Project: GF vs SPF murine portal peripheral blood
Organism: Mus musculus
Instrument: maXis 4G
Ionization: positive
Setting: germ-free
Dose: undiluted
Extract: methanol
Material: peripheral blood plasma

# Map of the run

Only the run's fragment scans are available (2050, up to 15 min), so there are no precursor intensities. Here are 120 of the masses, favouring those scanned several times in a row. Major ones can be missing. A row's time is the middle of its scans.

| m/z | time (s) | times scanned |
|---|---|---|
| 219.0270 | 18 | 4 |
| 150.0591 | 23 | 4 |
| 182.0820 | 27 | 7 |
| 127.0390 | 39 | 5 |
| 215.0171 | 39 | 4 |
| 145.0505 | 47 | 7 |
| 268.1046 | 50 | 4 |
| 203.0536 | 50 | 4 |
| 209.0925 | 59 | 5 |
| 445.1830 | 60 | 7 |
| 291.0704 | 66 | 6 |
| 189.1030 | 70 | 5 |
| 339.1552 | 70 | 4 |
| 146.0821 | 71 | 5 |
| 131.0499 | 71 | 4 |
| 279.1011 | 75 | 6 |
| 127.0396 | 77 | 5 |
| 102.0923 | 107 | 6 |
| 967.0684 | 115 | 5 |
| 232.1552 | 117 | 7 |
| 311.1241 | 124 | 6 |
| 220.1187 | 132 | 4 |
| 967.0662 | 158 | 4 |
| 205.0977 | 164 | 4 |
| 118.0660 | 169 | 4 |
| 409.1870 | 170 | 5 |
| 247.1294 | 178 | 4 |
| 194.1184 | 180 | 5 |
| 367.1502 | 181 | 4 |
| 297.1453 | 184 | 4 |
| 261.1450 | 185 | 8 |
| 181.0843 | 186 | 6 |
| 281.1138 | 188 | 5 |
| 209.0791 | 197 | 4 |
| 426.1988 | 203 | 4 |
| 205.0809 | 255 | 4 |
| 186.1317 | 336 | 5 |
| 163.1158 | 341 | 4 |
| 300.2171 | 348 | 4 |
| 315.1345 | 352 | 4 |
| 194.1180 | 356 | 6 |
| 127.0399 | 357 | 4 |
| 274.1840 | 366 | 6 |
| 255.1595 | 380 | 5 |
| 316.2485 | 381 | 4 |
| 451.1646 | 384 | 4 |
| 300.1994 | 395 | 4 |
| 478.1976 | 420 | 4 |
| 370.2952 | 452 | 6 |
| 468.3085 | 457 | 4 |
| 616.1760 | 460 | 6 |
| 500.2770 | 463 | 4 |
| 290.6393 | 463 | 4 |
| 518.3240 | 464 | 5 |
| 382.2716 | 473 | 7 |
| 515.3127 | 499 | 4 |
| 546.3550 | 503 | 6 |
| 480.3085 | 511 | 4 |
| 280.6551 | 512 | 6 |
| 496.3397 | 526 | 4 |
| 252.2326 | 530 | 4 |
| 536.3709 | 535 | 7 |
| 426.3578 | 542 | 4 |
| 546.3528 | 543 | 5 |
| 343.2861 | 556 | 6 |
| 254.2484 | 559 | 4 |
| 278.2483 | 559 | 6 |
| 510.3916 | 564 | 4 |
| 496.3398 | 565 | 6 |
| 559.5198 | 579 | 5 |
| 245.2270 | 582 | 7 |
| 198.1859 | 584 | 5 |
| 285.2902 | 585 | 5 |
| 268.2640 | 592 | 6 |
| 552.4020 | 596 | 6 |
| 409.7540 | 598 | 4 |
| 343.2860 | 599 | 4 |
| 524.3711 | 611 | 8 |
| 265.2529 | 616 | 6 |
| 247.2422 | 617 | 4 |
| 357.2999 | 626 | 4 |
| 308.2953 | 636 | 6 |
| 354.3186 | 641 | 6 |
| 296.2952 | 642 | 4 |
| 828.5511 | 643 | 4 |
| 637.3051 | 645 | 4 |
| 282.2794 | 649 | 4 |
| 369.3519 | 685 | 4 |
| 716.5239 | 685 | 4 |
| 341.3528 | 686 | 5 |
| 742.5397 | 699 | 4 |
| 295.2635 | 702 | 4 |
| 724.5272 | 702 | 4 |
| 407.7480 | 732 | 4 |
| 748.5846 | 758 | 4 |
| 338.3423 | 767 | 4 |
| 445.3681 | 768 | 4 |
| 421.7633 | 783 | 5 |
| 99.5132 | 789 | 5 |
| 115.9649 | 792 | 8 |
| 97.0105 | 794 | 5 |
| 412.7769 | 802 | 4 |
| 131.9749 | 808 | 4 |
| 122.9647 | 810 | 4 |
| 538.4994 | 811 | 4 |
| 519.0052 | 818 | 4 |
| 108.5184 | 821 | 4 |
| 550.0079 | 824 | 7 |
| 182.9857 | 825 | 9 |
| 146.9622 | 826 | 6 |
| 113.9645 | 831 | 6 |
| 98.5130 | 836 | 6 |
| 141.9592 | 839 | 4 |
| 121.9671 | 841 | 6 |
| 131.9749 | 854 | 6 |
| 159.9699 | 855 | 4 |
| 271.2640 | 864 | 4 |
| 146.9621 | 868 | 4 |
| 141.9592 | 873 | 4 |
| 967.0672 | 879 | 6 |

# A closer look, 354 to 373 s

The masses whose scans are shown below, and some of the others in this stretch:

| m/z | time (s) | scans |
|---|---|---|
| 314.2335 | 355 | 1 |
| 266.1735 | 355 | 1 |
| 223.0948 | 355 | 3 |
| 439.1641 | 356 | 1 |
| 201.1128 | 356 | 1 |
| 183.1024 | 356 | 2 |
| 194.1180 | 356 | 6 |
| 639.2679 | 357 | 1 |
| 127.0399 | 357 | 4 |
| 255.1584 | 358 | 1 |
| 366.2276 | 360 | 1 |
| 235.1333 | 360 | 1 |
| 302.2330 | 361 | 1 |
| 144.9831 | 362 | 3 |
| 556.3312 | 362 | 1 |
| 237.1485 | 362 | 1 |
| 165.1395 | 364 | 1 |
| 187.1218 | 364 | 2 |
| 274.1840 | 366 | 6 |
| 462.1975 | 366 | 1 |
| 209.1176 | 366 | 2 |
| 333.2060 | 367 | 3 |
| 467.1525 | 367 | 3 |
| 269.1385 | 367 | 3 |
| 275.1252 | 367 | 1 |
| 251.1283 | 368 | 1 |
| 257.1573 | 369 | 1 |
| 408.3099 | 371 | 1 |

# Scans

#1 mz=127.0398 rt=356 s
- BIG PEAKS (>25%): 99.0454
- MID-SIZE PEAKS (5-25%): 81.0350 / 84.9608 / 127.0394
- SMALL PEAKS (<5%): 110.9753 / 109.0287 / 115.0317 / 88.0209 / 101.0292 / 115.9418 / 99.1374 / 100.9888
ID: Neutral losses: CO to 99.0454, CH2O2 to 81.0350. Fragments with one fitting formula: 99.0454 C5H7O2+.

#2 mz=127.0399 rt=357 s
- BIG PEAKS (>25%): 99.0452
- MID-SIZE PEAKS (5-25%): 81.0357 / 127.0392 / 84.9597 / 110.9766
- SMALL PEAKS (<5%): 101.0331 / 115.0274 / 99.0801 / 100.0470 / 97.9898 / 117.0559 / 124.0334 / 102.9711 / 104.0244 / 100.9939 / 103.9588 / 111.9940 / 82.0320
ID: Neutral losses: CO to 99.0452, CH2O2 to 81.0357. Fragments with one fitting formula: 99.0452 C5H7O2+.

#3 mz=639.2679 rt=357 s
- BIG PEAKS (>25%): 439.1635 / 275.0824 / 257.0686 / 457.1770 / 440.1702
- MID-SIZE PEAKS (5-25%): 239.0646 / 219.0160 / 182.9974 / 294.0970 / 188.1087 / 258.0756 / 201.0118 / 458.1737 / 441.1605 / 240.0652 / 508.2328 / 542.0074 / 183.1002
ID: C35H38F3N2O6+ fits the precursor's mass; [M+H]+ of C35H37F3N2O6. Structure not assigned.
Annotated peaks:
183.1002 C8H14F3O+
201.0118 C7H3F2N2O3+
219.0160 C8H4F3NO3+•
257.0686 C14H11NO4+•
258.0756 C12H11F3NO2+
275.0824 C17H11N2O2+
294.0970 C12H15F3NO4+
439.1635 C25H22F3N2O2+

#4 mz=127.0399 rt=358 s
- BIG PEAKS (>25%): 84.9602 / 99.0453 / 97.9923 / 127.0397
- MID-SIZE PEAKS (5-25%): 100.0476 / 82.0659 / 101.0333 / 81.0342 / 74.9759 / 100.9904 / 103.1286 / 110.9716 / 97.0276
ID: Tentative composition C6H7O3+. Some main peaks are unassigned, so the spectrum may be mixed.

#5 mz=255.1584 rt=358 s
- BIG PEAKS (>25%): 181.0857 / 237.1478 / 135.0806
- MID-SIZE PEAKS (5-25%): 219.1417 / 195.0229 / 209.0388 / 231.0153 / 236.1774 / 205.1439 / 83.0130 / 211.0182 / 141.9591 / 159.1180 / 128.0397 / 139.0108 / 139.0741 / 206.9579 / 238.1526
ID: Fragments with one fitting formula: 83.0130 C4H3O2+.

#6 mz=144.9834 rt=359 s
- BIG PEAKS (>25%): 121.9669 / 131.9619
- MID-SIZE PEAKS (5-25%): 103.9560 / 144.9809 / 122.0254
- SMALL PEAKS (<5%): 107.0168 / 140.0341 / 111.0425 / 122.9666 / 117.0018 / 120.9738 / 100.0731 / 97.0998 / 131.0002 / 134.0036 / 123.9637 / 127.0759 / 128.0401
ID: Reads as chromium adduct ion (CrC2H7NO3+).

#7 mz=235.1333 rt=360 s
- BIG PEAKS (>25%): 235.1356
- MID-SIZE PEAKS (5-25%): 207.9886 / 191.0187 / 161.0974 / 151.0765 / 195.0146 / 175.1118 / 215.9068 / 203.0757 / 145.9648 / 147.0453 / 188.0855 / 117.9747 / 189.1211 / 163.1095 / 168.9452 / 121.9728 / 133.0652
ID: Tentative composition C14H19O3+. The call may need more than this one scan.

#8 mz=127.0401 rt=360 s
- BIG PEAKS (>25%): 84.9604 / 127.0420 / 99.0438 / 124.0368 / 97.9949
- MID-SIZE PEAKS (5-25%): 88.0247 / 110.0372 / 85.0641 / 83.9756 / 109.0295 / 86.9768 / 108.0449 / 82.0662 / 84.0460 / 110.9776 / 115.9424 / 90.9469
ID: Neutral losses: H2O to 109.0295. Fragments with one fitting formula: 109.0295 C6H5O2+.

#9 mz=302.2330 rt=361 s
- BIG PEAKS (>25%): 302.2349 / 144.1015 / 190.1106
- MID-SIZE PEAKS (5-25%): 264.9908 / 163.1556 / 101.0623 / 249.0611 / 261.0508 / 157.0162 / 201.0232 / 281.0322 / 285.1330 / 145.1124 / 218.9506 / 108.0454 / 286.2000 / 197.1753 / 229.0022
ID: The ion is C16H32NO4+. A better scan would help confirm this. Some main peaks are unassigned, so the spectrum may be mixed.

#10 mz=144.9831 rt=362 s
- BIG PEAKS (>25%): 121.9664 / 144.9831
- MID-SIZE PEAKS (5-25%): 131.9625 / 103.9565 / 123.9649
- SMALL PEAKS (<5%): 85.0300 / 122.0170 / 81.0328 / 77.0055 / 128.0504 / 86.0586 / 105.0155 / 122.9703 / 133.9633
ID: Reads as inorganic or metal-containing ion.

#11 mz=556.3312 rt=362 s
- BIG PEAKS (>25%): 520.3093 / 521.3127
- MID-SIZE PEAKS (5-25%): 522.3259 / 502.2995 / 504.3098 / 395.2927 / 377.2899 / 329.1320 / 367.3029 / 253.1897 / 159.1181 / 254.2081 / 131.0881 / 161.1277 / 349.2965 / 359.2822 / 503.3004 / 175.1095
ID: Tentative composition C29H50NO7S+.

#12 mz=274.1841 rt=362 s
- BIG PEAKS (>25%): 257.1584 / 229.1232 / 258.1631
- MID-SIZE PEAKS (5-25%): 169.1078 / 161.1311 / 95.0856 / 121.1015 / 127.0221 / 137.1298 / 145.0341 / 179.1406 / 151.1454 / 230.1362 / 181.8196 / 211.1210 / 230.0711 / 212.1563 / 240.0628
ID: Tentative composition C14H28NO2S+. A better scan would help confirm this.

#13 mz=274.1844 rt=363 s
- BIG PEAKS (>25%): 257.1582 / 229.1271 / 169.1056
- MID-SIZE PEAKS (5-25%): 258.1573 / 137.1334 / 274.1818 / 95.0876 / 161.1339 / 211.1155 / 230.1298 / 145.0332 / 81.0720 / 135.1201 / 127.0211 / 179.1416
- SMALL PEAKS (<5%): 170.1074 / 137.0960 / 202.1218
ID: Tentative composition C14H28NO2S+.
Annotated peaks:
127.0211 C6H7OS+
137.0960 C9H13O+
137.1334 C10H17+
145.0332 C6H9O2S+
161.1339 C12H17+
169.1056 C10H17S+
211.1155 C12H19OS+
229.1271 C12H21O2S+ (C2H7N lost)
257.1582 C14H25O2S+ (NH3 lost)

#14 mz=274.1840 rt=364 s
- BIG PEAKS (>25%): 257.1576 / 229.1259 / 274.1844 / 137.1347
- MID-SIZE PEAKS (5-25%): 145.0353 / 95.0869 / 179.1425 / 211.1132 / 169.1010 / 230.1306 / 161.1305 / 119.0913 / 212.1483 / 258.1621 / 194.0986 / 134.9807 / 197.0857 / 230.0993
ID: Tentative composition C14H28NO2S+.
Annotated peaks:
95.0869 C7H11+
212.1483 C12H22NS+ (C2H6O2 lost)
229.1259 C12H21O2S+ (C2H7N lost)
257.1576 C14H25O2S+ (NH3 lost)
274.1844 C14H28NO2S+ precursor

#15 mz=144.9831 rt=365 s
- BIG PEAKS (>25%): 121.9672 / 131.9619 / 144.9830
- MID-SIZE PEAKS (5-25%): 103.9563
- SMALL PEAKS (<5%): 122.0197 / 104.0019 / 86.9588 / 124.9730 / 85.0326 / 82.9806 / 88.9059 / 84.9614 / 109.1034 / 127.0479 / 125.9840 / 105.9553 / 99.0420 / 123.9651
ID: Reads as chromium adduct ion (CrC2H7NO3+). A better scan would help confirm this.

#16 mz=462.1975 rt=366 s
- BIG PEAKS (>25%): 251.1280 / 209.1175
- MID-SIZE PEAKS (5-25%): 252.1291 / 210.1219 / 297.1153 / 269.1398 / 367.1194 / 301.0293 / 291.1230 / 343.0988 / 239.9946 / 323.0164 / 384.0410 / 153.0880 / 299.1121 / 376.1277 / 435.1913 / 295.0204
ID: C20H32NO11+; most likely C20H28O11 as [M+NH4]+. No structure assigned.

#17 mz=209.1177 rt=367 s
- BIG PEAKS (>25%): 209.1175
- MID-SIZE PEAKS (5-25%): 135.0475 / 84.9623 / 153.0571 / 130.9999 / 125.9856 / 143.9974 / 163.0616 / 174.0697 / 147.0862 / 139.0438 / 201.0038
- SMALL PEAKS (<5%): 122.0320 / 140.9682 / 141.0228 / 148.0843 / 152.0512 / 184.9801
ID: The ion is C12H17O3+. A better scan would help confirm this.

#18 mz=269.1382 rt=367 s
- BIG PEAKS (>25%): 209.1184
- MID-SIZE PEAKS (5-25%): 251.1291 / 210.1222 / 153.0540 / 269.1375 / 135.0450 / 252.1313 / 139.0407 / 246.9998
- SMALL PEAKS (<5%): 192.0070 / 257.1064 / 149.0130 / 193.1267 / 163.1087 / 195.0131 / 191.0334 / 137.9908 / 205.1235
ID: Tentative composition C14H21O5+. Another ion of the same compound would help confirm this.
Annotated peaks:
135.0450 C8H7O2+
139.0407 C7H7O3+
209.1184 C12H17O3+ (C2H4O2 lost)
251.1291 C14H19O4+ (H2O lost)
269.1375 C14H21O5+ precursor

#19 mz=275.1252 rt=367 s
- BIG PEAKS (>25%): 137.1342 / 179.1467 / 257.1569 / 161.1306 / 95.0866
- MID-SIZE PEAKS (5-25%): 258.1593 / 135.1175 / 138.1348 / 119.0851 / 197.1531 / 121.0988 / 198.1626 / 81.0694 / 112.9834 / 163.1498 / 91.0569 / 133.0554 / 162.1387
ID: Fragments with one fitting formula: 135.1175 C10H15+, 95.0866 C7H11+.

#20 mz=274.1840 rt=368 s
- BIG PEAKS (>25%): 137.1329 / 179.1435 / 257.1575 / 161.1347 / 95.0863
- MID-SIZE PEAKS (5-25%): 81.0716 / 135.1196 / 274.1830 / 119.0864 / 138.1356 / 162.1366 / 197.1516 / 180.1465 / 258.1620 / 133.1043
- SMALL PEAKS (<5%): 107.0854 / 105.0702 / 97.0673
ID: Tentative composition C14H28NO2S+.
Annotated peaks:
95.0863 C7H11+
107.0854 C8H11+
119.0864 C9H11+
133.1043 C7H17S+
137.1329 C10H17+
179.1435 C12H19O+
257.1575 C14H25O2S+ (NH3 lost)
274.1830 C14H28NO2S+ precursor

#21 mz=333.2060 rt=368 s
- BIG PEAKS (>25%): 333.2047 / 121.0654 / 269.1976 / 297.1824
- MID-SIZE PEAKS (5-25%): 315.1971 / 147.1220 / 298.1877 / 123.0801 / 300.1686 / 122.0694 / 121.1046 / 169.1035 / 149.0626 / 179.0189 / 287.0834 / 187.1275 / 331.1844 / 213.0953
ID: Neutral losses: H2O to 315.1971. Fragments with one fitting formula: 121.0654 C8H9O+.

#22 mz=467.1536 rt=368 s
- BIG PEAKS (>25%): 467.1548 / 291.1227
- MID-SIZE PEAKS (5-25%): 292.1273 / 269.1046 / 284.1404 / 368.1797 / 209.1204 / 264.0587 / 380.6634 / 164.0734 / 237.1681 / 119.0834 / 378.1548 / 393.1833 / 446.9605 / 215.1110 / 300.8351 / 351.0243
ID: Comes out with scan 16, and the two masses fit one molecule, C20H28O11, as [M+NH4]+ there and [M+Na]+ here. The ion is then C20H28NaO11+.

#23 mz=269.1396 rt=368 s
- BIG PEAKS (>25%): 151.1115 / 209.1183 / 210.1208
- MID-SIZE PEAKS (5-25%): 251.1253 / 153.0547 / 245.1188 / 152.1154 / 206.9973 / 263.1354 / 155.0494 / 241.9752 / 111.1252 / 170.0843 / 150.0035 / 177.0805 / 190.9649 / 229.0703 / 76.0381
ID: Tentative composition C14H21O5+. Another ion of the same compound would help confirm this.

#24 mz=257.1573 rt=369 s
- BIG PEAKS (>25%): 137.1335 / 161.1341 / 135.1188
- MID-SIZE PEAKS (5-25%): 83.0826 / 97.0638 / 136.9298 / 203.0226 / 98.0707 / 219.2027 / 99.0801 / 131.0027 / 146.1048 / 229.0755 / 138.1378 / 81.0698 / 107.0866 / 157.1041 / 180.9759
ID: Tentative composition C14H25O2S+. Another ion of the same compound would help confirm this. Some main peaks are unassigned, so the spectrum may be mixed.

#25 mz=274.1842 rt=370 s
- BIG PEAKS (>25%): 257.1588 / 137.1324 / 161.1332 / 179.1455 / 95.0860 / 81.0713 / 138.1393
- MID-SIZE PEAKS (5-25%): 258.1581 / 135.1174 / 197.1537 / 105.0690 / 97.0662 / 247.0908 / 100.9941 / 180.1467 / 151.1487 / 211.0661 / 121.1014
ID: Tentative composition C14H28NO2S+. A better scan would help confirm this.
Annotated peaks:
81.0713 C6H9+
95.0860 C7H11+
97.0662 C6H9O+
121.1014 C9H13+
135.1174 C10H15+
137.1324 C10H17+
151.1487 C11H19+
161.1332 C12H17+
197.1537 C12H21O2+ (C2H7NS lost)
257.1588 C14H25O2S+ (NH3 lost)

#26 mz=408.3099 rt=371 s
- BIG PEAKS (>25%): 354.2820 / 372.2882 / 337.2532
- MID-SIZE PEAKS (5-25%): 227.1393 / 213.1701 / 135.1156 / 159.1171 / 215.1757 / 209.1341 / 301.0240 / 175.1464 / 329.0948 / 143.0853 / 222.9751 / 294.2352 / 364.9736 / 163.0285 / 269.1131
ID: C24H42NO4+; most likely C24H41NO4 as [M+H]+. No structure assigned.

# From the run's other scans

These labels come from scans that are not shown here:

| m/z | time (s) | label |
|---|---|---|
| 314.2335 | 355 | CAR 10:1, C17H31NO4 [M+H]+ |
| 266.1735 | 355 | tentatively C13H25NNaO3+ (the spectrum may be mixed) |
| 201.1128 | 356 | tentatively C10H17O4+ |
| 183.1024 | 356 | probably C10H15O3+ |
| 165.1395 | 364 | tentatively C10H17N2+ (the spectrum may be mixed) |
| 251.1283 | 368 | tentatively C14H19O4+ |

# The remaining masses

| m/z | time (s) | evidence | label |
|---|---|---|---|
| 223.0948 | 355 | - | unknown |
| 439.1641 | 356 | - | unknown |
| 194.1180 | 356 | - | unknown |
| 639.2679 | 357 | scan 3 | probably C35H37F3N2O6 [M+H]+ |
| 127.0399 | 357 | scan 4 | tentatively C6H7O3+ (the spectrum may be mixed) |
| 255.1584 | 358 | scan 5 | unknown |
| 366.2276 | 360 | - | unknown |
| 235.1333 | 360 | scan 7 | tentatively C14H19O3+ |
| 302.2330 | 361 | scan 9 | probably C16H32NO4+ (the spectrum may be mixed) |
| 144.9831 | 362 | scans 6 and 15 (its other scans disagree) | probably a chromium adduct ion |
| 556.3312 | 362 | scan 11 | tentatively C29H50NO7S+ |
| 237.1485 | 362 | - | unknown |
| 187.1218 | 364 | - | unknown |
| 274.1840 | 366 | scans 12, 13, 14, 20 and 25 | tentatively C14H28NO2S+ |
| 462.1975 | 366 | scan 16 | probably C20H28O11 [M+NH4]+ |
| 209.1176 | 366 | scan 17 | probably C12H17O3+ |
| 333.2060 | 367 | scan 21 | unknown |
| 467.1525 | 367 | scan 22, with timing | probably [M+Na]+ of the molecule that gives 462.1975 (C20H28O11) |
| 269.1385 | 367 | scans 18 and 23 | tentatively C14H21O5+ |
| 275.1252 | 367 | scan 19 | unknown |
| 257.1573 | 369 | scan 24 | tentatively C14H25O2S+ (the spectrum may be mixed) |
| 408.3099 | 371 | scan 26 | probably C24H41NO4 [M+H]+ |

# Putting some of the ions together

- At 366 s, 2 masses probably come from one molecule, C20H28O11: 462.1975 [M+NH4]+ and 467.1525 [M+Na]+.